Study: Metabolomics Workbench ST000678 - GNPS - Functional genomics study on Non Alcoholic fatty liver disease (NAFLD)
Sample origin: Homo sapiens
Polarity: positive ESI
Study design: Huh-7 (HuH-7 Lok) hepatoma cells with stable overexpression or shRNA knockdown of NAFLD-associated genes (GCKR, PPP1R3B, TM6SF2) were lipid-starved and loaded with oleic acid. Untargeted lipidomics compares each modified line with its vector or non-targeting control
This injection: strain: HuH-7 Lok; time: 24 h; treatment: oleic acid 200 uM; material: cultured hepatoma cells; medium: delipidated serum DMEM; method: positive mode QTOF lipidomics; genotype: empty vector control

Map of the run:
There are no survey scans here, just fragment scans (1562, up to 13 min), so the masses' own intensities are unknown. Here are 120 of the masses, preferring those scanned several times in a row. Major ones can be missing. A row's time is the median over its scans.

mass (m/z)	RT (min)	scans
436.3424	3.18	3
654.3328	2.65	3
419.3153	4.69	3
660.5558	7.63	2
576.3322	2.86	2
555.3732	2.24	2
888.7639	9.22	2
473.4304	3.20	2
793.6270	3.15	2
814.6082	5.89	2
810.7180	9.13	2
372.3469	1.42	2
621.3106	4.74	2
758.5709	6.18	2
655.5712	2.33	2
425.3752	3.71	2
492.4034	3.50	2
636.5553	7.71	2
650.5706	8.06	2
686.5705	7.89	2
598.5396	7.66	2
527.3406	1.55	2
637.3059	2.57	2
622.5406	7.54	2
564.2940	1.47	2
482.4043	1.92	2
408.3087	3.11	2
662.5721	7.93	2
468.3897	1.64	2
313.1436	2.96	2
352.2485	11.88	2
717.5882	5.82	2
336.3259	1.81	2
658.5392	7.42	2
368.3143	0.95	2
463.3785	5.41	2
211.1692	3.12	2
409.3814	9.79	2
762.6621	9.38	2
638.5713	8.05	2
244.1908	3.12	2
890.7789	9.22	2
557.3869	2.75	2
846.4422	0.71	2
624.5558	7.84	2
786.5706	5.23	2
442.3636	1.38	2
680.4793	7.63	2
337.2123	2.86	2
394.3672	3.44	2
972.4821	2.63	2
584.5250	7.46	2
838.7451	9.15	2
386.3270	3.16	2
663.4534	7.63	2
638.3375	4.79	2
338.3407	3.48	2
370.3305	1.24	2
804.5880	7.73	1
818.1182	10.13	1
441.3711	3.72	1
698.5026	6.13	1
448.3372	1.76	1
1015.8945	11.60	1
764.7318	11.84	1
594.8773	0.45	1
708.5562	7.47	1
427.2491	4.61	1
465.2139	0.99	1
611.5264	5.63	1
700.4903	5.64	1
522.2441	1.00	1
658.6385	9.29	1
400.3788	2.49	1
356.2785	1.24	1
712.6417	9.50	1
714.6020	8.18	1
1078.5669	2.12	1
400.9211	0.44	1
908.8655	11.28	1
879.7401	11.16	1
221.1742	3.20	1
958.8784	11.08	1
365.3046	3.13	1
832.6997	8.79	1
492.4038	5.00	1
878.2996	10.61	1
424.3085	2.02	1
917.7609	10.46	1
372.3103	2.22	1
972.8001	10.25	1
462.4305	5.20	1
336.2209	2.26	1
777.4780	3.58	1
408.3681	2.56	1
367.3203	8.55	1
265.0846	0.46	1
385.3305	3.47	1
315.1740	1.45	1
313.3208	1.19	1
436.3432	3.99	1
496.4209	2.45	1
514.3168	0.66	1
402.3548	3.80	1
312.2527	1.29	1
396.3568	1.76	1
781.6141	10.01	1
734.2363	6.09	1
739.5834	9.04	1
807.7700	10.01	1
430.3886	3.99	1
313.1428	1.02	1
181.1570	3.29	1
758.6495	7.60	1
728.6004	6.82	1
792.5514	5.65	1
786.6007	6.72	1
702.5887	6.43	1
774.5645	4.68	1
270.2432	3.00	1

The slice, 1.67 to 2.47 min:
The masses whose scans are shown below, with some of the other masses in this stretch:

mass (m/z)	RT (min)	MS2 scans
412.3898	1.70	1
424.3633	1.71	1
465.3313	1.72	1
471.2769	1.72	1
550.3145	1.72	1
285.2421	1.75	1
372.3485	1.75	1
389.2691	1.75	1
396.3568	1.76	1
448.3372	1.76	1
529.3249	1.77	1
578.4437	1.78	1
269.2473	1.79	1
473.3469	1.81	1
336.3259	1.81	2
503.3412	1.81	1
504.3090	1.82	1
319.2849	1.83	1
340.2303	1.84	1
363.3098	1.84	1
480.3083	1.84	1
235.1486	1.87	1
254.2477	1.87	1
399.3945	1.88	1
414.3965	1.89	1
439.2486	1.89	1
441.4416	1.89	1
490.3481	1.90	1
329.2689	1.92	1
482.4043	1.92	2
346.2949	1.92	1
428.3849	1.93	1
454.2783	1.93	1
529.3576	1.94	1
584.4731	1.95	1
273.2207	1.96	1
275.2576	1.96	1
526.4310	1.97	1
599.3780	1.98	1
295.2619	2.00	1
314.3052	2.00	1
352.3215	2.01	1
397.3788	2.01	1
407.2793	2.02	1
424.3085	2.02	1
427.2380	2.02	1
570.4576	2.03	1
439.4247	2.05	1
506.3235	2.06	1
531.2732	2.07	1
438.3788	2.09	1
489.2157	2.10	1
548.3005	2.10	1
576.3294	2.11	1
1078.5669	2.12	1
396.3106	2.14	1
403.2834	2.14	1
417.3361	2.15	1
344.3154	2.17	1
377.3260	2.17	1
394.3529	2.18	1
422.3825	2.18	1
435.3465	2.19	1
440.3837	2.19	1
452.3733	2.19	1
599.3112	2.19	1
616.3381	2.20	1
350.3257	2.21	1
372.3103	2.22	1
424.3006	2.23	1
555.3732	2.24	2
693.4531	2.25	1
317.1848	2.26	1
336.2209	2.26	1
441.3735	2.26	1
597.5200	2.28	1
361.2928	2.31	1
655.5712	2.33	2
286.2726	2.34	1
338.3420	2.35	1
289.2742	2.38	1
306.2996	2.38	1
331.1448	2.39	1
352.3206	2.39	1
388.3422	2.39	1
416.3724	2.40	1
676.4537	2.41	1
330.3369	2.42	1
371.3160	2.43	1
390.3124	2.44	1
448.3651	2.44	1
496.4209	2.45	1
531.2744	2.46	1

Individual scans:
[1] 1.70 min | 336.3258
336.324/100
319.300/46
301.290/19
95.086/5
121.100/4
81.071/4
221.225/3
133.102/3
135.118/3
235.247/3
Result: Ion formula C22H42NO+; adduct and structure open. Confidence 0.99.
Fragment ions: 336.324: precursor | 319.300: C22H39O+ (loss of NH3) | 301.290: C22H37+ (loss of H2O + NH3) | 221.225: C16H29+ (loss of C6H13NO) | 133.102: C10H13+ | 121.100: C9H13+ | 95.086: C7H11+

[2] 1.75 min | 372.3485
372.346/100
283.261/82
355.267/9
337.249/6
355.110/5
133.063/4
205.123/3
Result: Best ion formula, uncertain: C22H46NO3+. A better scan would help confirm this.

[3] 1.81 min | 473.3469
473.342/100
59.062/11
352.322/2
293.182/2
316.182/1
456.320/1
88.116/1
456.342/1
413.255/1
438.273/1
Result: Best ion formula, uncertain: C24H50NaO7+. Another ion of the same compound would help confirm this.

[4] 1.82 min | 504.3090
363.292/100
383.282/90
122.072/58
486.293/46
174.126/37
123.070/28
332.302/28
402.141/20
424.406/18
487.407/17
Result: lysophosphatidylethanolamine; LPE 20:3; C25H46NO7P; [M+H]+.
Fragment ions: 122.072: C8H10O+•

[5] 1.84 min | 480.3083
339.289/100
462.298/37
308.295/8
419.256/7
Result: Level 3: LPE 18:1 | C23H46NO7P | [M+H]+. The chain is known only by its carbons and double bonds.
Fragment ions: 462.298: C23H45NO6P+ (loss of H2O) | 419.256: C21H40O6P+ (loss of C2H7NO) | 339.289: C21H39O3+ (loss of C2H8NO4P) | 308.295: C20H38NO+ (loss of C3H9O6P)

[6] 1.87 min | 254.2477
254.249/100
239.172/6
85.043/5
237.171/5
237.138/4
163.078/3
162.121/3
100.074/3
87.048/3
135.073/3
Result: Best ion formula, uncertain: C16H32NO+. A better scan would help confirm this.

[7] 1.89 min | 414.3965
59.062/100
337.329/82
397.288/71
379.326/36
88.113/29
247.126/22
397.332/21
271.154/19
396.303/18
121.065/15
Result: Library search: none. No formula scored well. By mass alone: 121.065 C8H9O+, 88.113 C5H14N+.

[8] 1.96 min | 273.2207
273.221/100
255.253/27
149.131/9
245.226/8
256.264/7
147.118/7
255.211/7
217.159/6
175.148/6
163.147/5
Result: Best ion formula, uncertain: C19H29O+.

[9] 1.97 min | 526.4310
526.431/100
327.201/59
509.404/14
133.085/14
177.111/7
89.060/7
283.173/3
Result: Ion C27H60NO8+, likely [M+NH4]+ of C27H56O8; structure open. Confidence 0.92. Likely class: Organooxygen compounds.
Fragment ions: 526.431: precursor | 509.404: C27H57O8+ (loss of NH3) | 327.201: C14H31O8+ (loss of C13H29N)

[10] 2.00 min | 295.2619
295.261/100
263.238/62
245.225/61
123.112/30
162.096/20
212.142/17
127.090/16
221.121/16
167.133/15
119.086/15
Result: Ion C19H35O2+, likely [M+H]+ of C19H34O2; structure open.

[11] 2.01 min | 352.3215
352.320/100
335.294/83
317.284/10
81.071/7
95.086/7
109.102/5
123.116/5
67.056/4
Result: Ion formula C22H42NO2+; adduct and structure open. Confidence 0.99.
Fragment ions: 352.320: precursor | 335.294: C22H39O2+ (loss of NH3) | 317.284: C22H37O+ (loss of H2O + NH3) | 123.116: C9H15+ | 109.102: C8H13+ | 95.086: C7H11+

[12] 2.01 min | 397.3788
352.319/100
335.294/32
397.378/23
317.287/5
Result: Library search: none. Ranked ion formulas (unconfirmed): C24H49N2O2+, score 0.34.

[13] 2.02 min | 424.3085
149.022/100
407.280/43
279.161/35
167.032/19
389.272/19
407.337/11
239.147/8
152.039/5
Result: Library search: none. Ranked ion formulas (unconfirmed): C21H46NO5S+, score 0.27; C23H43N3O2P+, score 0.16. Neutral losses: NH3 to 407.280, H2O + NH3 to 389.272.

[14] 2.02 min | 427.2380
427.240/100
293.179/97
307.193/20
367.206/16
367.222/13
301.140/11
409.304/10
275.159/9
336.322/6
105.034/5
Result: Best ion formula, uncertain: C28H31N2O2+. Confidence 0.66.
Fragment ions: 427.240: precursor | 367.206: C27H27O+ (loss of CH4N2O) | 307.193: C21H25NO+• | 293.179: C20H23NO+• | 105.034: C7H5O+

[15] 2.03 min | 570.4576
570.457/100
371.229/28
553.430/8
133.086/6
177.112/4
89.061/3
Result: Ion C29H64NO9+, likely [M+NH4]+ of C29H60O9; structure open. Confidence 0.96. Likely class: Organooxygen compounds.
Fragment ions: 570.457: precursor | 553.430: C29H61O9+ (loss of NH3) | 371.229: C16H35O9+ (loss of C13H29N) | 177.112: C8H17O4+ | 133.086: C6H13O3+
Possible structures for C29H60O9 [M+NH4]+ (probability): CCCCCCCCCCCC(C)OCCOCCOCCOCCOCCOCCOCCOCCO (0.23) | CCCCCCCCCCCCCOCCOCCOCCOCCOCCOCCOCCOCCO (0.06) | CCCCCCC(CCCCCC)OCCOCCOCCOCCOCCOCCOCCOCCO (in silico) (0.03) | something else (0.68)

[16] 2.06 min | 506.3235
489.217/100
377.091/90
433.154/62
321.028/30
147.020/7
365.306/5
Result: Best ion formula, uncertain: C25H49NO7P+. The call may need more than this one scan. Some main peaks are unassigned, so the spectrum may be mixed.

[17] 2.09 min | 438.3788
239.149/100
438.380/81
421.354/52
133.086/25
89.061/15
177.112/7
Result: Ion C23H52NO6+, likely [M+NH4]+ of C23H48O6; structure open. Confidence 0.98.
Fragment ions: 438.380: precursor | 421.354: C23H49O6+ (loss of NH3) | 239.149: C10H23O6+ (loss of C13H29N)
Possible structures for C23H48O6 [M+NH4]+ (probability): 2-[2-[2-[2-(2-tridecoxyethoxy)ethoxy]ethoxy]ethoxy]ethanol, CCCCCCCCCCCCCOCCOCCOCCOCCOCCO (0.20) | CCCCCCCCCCCC(C)OCCOCCOCCOCCOCCO (in silico) (0.08) | CC(C)CC(C)CCCC(C)CCOCCOCCOCCOCCOCCO (0.03) | something else (0.69)

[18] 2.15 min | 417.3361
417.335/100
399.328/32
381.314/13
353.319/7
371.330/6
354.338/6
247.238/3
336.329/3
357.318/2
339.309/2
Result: Ion C27H45O3+, likely [M+H]+ of C27H44O3; structure open. Confidence 0.91.
Fragment ions: 417.335: precursor | 399.328: C27H43O2+ (loss of H2O) | 381.314: C27H41O+ (loss of 2 H2O) | 371.330: C26H43O+ (loss of CH2O2) | 353.319: C26H41+ (loss of CH2O2 + H2O)

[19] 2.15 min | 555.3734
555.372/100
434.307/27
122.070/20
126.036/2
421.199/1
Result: Best ion formula, uncertain: C32H51N4O2S+. Confidence 0.68.
Fragment ions: 555.372: precursor | 126.036: C6H8NS+ | 122.070: C6H8N3+
Possible structures for C32H51N4O2S [M]+ (probability): CCCCCC=CCC=CCCCCCCCCCC(=O)OCCc1sc[n+](Cc2cnc(C)nc2N)c1C (in silico) (0.11) | CCCCCC=CCC=CCCCCCCCCCC(=O)Nc1nc(C)ncc1C[n+]1csc(CCO)c1C (in silico) (0.04) | something else (0.85)

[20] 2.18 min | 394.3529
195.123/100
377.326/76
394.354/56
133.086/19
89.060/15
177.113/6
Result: Ion C21H48NO5+, likely [M+NH4]+ of C21H44O5; structure open. Confidence 0.95. Likely class: Organooxygen compounds.
Fragment ions: 394.354: precursor | 377.326: C21H45O5+ (loss of NH3) | 195.123: C8H19O5+ (loss of C13H29N)
Possible structures for C21H44O5 [M+NH4]+ (probability): 2-[2-[2-(2-tridecoxyethoxy)ethoxy]ethoxy]ethanol, CCCCCCCCCCCCCOCCOCCOCCOCCO (0.26) | 2-[2-[2-[2-(11-methyldodecoxy)ethoxy]ethoxy]ethoxy]ethanol, CC(C)CCCCCCCCCCOCCOCCOCCOCCO (0.03) | something else (0.71)

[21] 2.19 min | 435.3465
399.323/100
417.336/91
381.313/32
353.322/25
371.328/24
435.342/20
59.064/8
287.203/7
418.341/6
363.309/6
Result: Ion formula C27H47O4+; adduct and structure open. Another ion of the same compound would help confirm this. Confidence 0.95.
Fragment ions: 435.342: precursor | 417.336: C27H45O3+ (loss of H2O) | 399.323: C27H43O2+ (loss of 2 H2O) | 381.313: C27H41O+ (loss of 3 H2O) | 353.322: C26H41+

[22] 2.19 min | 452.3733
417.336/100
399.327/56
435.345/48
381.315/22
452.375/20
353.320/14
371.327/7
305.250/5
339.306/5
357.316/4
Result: Best ion formula, uncertain: C27H50NO4+. Confidence 0.88.
Fragment ions: 452.375: precursor | 435.345: C27H47O4+ (loss of NH3) | 417.336: C27H45O3+ (loss of H2O + NH3) | 399.327: C27H43O2+ (loss of 2 H2O + NH3) | 381.315: C27H41O+ | 357.316: C25H41O+ | 353.320: C26H41+ | 339.306: C25H39+

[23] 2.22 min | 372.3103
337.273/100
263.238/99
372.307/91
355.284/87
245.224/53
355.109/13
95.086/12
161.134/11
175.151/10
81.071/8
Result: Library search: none. Ranked ion formulas (unconfirmed): C21H42NO4+, score 0.94. Assuming C21H42NO4+: assigned ions: 355.284 C21H39O4+, 337.273 C21H37O3+, 263.238 C18H31O+, 95.086 C7H11+. Neutral losses: NH3 to 355.284, H2O + NH3 to 337.273.

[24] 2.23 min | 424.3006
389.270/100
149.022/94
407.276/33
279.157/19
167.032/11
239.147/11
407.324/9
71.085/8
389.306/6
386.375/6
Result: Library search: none. No formula scored well. Neutral losses: NH3 to 407.276. By mass alone: 71.085 C5H11+.

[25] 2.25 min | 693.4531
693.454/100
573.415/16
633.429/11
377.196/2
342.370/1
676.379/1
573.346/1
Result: Best ion formula, uncertain: C34H70KO11+. Another ion of the same compound would help confirm this. Confidence 0.71.
Fragment ions: 693.454: precursor | 573.415: C30H62KO7+ (loss of C4H8O4)

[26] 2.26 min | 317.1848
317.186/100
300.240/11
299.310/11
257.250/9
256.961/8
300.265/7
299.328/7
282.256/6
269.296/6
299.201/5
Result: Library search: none. No formula scored well.

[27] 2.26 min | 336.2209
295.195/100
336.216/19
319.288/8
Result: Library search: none. Ranked ion formulas (unconfirmed): C16H34NO4S+, score 0.08.

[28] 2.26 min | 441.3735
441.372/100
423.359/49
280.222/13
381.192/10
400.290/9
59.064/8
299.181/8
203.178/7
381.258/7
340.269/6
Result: Best ion formula, uncertain: C30H49O2+.

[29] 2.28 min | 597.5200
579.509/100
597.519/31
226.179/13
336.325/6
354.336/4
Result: Best ion formula, uncertain: C35H69N2O5+. Confidence 0.78.
Fragment ions: 597.519: precursor | 579.509: C35H67N2O4+ (loss of H2O) | 354.336: C22H44NO2+ | 336.325: C22H42NO+ | 226.179: C13H24NO2+

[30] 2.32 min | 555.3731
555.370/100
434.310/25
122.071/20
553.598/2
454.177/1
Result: Best ion formula, uncertain: C32H51N4O2S+. Confidence 0.68.
Fragment ions: 555.370: precursor | 434.310: C26H44NO2S+ (loss of C6H7N3) | 122.071: C6H8N3+
Possible structures for C32H51N4O2S [M]+ (probability): CCCCCC=CCC=CCCCCCCCCCC(=O)OCCc1sc[n+](Cc2cnc(C)nc2N)c1C (in silico) (0.11) | CCCCCC=CCC=CCCCCCCCCCC(=O)Nc1nc(C)ncc1C[n+]1csc(CCO)c1C (in silico) (0.04) | something else (0.85)

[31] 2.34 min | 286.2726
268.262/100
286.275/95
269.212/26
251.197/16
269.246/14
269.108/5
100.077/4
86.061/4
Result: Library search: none. Ranked ion formulas (unconfirmed): C17H36NO2+, score 0.72. The first would be C17H35NO2 as [M+H]+. Assuming C17H36NO2+: assigned product ions: 269.246 C17H33O2+, 268.262 C17H34NO+. Neutral losses: NH3 to 269.246, H2O to 268.262.

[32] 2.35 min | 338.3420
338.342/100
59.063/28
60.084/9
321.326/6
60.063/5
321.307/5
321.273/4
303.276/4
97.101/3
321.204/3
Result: Best ion formula, uncertain: C22H44NO+. The call may need more than this one scan.

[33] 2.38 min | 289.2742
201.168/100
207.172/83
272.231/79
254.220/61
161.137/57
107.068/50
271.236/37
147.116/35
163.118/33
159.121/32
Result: Best ion formula, uncertain: C17H37O3+. A better scan would help confirm this.

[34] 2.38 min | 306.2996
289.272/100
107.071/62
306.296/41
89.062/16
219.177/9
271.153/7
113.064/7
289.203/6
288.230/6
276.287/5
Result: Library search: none. No formula scored well. Neutral losses: NH3 to 289.272. By mass alone: 107.071 C4H11O3+.

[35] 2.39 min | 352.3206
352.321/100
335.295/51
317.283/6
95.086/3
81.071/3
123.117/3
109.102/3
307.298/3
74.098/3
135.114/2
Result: Ion formula C22H42NO2+; adduct and structure open. Confidence 0.99.
Fragment ions: 352.321: precursor | 335.295: C22H39O2+ (loss of NH3) | 317.283: C22H37O+ (loss of H2O + NH3) | 307.298: C21H39O+ (loss of CH3NO) | 123.117: C9H15+ | 109.102: C8H13+ | 95.086: C7H11+

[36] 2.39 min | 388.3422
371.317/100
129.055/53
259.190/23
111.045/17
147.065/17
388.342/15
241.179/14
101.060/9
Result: Ion formula C22H46NO4+; adduct and structure open. Confidence 1.00. Likely class: Fatty Acyls.
Fragment ions: 388.342: precursor | 371.317: C22H43O4+ (loss of NH3) | 259.190: C14H27O4+ (loss of C8H19N) | 147.065: C6H11O4+ | 129.055: C6H9O3+ | 111.045: C6H7O2+ | 101.060: C5H9O2+

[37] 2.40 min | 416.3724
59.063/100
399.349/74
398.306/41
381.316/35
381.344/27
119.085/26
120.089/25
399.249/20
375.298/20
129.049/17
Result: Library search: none. No formula scored well. By mass alone: 119.085 C9H11+.

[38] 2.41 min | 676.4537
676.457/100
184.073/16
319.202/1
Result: Likely the lipid PS O-29:2 (C35H66NO9P, [M+H]+). A better scan would help confirm this. Confidence 0.75.
Fragment ions: 676.457: precursor | 319.202: C16H32O4P+ | 184.073: C5H15NO4P+

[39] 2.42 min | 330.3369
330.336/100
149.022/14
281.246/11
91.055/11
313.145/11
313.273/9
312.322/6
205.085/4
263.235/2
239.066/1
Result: Best ion formula, uncertain: C20H44NO2+.

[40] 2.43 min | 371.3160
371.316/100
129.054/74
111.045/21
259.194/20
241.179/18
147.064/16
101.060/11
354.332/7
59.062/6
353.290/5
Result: Ion formula C22H43O4+; adduct and structure open. Another ion of the same compound would help confirm this. Confidence 0.94.
Fragment ions: 371.316: precursor | 241.179: C14H25O3+ (loss of C8H18O) | 147.064: C6H11O4+ | 129.054: C6H9O3+ | 111.045: C6H7O2+ | 101.060: C5H9O2+

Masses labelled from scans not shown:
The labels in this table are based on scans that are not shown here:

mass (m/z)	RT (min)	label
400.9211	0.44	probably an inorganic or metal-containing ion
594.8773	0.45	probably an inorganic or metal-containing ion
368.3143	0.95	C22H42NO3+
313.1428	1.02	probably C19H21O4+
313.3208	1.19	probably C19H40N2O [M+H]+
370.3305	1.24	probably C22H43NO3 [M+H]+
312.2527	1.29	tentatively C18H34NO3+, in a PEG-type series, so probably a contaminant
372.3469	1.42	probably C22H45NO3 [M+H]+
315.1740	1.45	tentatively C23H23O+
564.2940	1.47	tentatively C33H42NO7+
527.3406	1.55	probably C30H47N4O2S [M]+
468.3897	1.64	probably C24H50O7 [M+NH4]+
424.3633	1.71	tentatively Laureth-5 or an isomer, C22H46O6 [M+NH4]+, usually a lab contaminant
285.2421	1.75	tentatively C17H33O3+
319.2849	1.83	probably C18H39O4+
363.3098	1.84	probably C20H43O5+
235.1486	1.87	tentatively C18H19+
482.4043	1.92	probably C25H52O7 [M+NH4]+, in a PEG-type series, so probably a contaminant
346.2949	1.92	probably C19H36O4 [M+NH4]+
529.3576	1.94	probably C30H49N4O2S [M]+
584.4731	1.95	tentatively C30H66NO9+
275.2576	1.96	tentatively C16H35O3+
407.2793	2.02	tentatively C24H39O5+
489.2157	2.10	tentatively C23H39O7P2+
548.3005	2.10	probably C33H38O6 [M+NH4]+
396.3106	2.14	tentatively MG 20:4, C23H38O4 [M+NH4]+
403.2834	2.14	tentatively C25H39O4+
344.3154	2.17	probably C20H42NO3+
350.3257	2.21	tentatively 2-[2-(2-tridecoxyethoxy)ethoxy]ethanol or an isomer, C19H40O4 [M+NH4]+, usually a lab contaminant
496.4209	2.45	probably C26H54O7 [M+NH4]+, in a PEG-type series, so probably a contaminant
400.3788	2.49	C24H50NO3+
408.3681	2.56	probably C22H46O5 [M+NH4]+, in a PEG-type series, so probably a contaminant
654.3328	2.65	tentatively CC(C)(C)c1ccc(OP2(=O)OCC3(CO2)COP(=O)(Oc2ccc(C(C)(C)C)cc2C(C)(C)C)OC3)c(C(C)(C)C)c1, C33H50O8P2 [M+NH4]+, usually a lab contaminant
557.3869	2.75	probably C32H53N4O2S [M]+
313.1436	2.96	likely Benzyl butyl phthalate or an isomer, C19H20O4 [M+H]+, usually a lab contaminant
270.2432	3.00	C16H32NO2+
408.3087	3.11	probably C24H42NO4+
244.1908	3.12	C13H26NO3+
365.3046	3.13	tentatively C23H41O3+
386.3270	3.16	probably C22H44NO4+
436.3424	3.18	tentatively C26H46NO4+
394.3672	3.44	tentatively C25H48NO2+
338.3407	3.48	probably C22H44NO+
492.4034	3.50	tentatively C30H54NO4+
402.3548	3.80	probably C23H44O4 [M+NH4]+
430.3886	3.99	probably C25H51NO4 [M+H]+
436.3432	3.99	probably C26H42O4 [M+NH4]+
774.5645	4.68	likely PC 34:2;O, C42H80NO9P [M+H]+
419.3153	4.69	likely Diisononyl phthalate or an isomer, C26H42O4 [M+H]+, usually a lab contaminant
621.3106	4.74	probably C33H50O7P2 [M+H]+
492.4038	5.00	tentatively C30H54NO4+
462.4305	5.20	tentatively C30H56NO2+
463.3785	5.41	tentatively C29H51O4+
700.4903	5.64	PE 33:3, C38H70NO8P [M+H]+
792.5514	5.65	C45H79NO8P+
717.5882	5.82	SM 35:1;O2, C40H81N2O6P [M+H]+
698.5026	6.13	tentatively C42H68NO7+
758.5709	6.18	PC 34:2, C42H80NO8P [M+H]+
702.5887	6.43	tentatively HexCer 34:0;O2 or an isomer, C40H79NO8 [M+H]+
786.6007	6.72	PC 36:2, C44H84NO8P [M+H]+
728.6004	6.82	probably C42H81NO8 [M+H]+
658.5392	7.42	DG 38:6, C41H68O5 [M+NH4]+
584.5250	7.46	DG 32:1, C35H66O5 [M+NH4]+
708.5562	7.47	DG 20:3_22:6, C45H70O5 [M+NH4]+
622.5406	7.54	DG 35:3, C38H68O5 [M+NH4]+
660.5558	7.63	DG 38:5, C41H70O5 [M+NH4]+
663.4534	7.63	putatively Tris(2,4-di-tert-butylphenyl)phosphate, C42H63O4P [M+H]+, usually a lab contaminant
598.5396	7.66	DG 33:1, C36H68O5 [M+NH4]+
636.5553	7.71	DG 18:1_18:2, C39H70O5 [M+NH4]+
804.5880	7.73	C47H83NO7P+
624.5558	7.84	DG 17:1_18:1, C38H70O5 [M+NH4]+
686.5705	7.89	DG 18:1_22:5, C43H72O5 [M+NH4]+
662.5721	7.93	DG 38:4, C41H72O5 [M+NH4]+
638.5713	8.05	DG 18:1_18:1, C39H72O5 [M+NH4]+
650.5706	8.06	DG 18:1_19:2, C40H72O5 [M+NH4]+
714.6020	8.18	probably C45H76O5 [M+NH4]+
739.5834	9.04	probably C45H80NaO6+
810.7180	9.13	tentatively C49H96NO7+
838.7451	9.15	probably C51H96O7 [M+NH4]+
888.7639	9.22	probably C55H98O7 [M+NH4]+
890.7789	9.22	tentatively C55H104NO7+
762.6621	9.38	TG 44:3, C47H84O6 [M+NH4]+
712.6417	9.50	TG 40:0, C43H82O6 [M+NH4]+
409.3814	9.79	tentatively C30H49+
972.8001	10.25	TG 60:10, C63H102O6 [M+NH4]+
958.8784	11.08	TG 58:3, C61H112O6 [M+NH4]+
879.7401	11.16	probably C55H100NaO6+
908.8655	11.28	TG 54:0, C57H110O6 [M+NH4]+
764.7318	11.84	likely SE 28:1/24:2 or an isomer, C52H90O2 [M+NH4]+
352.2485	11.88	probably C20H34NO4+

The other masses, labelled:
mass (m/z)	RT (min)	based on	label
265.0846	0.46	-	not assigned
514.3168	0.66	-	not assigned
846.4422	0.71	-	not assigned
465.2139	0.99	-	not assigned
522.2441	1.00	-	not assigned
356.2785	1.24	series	likely an ethoxylated polymer, one of a series with steps of C2H4O
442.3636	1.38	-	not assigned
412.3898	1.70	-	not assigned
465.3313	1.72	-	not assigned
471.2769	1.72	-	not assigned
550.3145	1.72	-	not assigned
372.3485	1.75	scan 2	tentatively C22H46NO3+
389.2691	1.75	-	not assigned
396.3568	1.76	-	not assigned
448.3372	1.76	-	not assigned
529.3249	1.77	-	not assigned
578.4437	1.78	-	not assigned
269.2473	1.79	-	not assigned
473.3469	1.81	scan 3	tentatively C24H50NaO7+
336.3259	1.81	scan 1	C22H42NO+
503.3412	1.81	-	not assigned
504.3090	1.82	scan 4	LPE 20:3, C25H46NO7P [M+H]+
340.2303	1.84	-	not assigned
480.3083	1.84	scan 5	LPE 18:1, C23H46NO7P [M+H]+
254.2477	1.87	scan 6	tentatively C16H32NO+
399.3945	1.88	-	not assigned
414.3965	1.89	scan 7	not assigned
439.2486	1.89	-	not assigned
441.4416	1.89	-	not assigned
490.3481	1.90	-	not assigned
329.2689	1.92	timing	probably [M+H]+ of the molecule that gives 346.2949 (C19H36O4)
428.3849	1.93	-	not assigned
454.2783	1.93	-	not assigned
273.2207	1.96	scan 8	tentatively C19H29O+
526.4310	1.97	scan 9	probably C27H56O8 [M+NH4]+, in a PEG-type series, so probably a contaminant
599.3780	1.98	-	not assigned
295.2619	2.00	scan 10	probably C19H34O2 [M+H]+
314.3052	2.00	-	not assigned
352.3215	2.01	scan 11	C22H42NO2+
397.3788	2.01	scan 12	not assigned
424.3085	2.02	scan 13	not assigned
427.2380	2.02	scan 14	tentatively C28H31N2O2+
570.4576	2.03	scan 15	probably C29H60O9 [M+NH4]+, in a PEG-type series, so probably a contaminant
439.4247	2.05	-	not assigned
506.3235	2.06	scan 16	tentatively C25H49NO7P+ (the spectrum may be mixed)
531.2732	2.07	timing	probably [M+H]+ of the molecule that gives 548.3005 (C33H38O6)
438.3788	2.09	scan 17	probably C23H48O6 [M+NH4]+, in a PEG-type series, so probably a contaminant
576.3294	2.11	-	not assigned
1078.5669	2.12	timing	probably [2M+NH4]+ of the molecule that gives 548.3005 (C33H38O6)
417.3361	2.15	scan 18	probably C27H44O3 [M+H]+
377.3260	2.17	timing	probably [M+H]+ of the molecule that gives 394.3529 (C21H44O5), in a PEG-type series, so probably a contaminant
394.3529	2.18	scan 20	probably C21H44O5 [M+NH4]+, in a PEG-type series, so probably a contaminant
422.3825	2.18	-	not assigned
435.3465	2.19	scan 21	probably C27H47O4+
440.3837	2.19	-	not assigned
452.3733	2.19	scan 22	tentatively C27H50NO4+
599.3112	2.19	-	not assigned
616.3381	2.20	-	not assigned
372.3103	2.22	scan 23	not assigned
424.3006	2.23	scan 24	not assigned
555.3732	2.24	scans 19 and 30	tentatively C32H51N4O2S+
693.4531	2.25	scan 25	tentatively C34H70KO11+
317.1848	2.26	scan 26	not assigned
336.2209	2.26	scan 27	not assigned
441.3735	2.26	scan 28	tentatively C30H49O2+
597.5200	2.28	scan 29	tentatively C35H69N2O5+
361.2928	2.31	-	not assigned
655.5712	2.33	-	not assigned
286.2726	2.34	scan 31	not assigned
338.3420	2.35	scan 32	tentatively C22H44NO+
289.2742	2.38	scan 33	tentatively C17H37O3+
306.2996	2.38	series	likely an ethoxylated polymer, one of a series with steps of C2H4O
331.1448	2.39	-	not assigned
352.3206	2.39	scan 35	C22H42NO2+
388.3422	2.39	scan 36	C22H46NO4+
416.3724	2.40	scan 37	not assigned
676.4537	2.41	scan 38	likely PS O-29:2, C35H66NO9P [M+H]+
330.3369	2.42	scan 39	tentatively C20H44NO2+
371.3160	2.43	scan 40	probably C22H43O4+
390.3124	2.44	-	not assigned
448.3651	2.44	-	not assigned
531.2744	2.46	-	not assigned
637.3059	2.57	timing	probably [M+H]+ of the molecule that gives 654.3328 (C33H50O8P2), usually a lab contaminant
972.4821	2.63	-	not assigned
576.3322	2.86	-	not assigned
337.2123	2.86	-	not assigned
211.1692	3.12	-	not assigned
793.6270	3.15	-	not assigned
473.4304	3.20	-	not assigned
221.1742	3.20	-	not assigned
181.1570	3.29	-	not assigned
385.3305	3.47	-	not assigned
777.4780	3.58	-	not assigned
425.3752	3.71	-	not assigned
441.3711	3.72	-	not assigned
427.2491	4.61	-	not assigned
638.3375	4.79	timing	probably [M+NH4]+ of the molecule that gives 621.3106 (C33H50O7P2)
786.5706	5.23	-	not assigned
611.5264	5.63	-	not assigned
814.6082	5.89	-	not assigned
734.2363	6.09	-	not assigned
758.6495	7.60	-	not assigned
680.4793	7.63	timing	probably [M+NH4]+ of the molecule that gives 663.4534 (putatively Tris(2,4-di-tert-butylphenyl)phosphate), usually a lab contaminant
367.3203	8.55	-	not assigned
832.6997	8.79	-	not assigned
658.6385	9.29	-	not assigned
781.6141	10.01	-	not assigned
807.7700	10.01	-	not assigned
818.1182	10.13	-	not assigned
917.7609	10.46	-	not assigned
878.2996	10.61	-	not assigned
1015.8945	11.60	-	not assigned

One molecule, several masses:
- At 1.92 min, 2 masses probably come from one molecule, C19H36O4: 346.2949 [M+NH4]+ and 329.2689 [M+H]+.
- At 2.10 min, 3 masses probably come from one molecule, C33H38O6: 548.3005 [M+NH4]+, 531.2732 [M+H]+ and 1078.5669 [2M+NH4]+.
- At 2.18 min, 2 masses probably come from one molecule, C21H44O5, in a PEG-type series, so probably a contaminant: 394.3529 [M+NH4]+ and 377.3260 [M+H]+.
- At 2.65 min, 2 masses probably come from one molecule, tentatively CC(C)(C)c1ccc(OP2(=O)OCC3(CO2)COP(=O)(Oc2ccc(C(C)(C)C)cc2C(C)(C)C)OC3)c(C(C)(C)C)c1 (C33H50O8P2), usually a lab contaminant: 654.3328 [M+NH4]+ and 637.3059 [M+H]+.
- At 4.74 min, 2 masses probably come from one molecule, C33H50O7P2: 621.3106 [M+H]+ and 638.3375 [M+NH4]+.
- At 7.63 min, 2 masses probably come from one molecule, putatively Tris(2,4-di-tert-butylphenyl)phosphate (C42H63O4P), usually a lab contaminant: 663.4534 [M+H]+ and 680.4793 [M+NH4]+.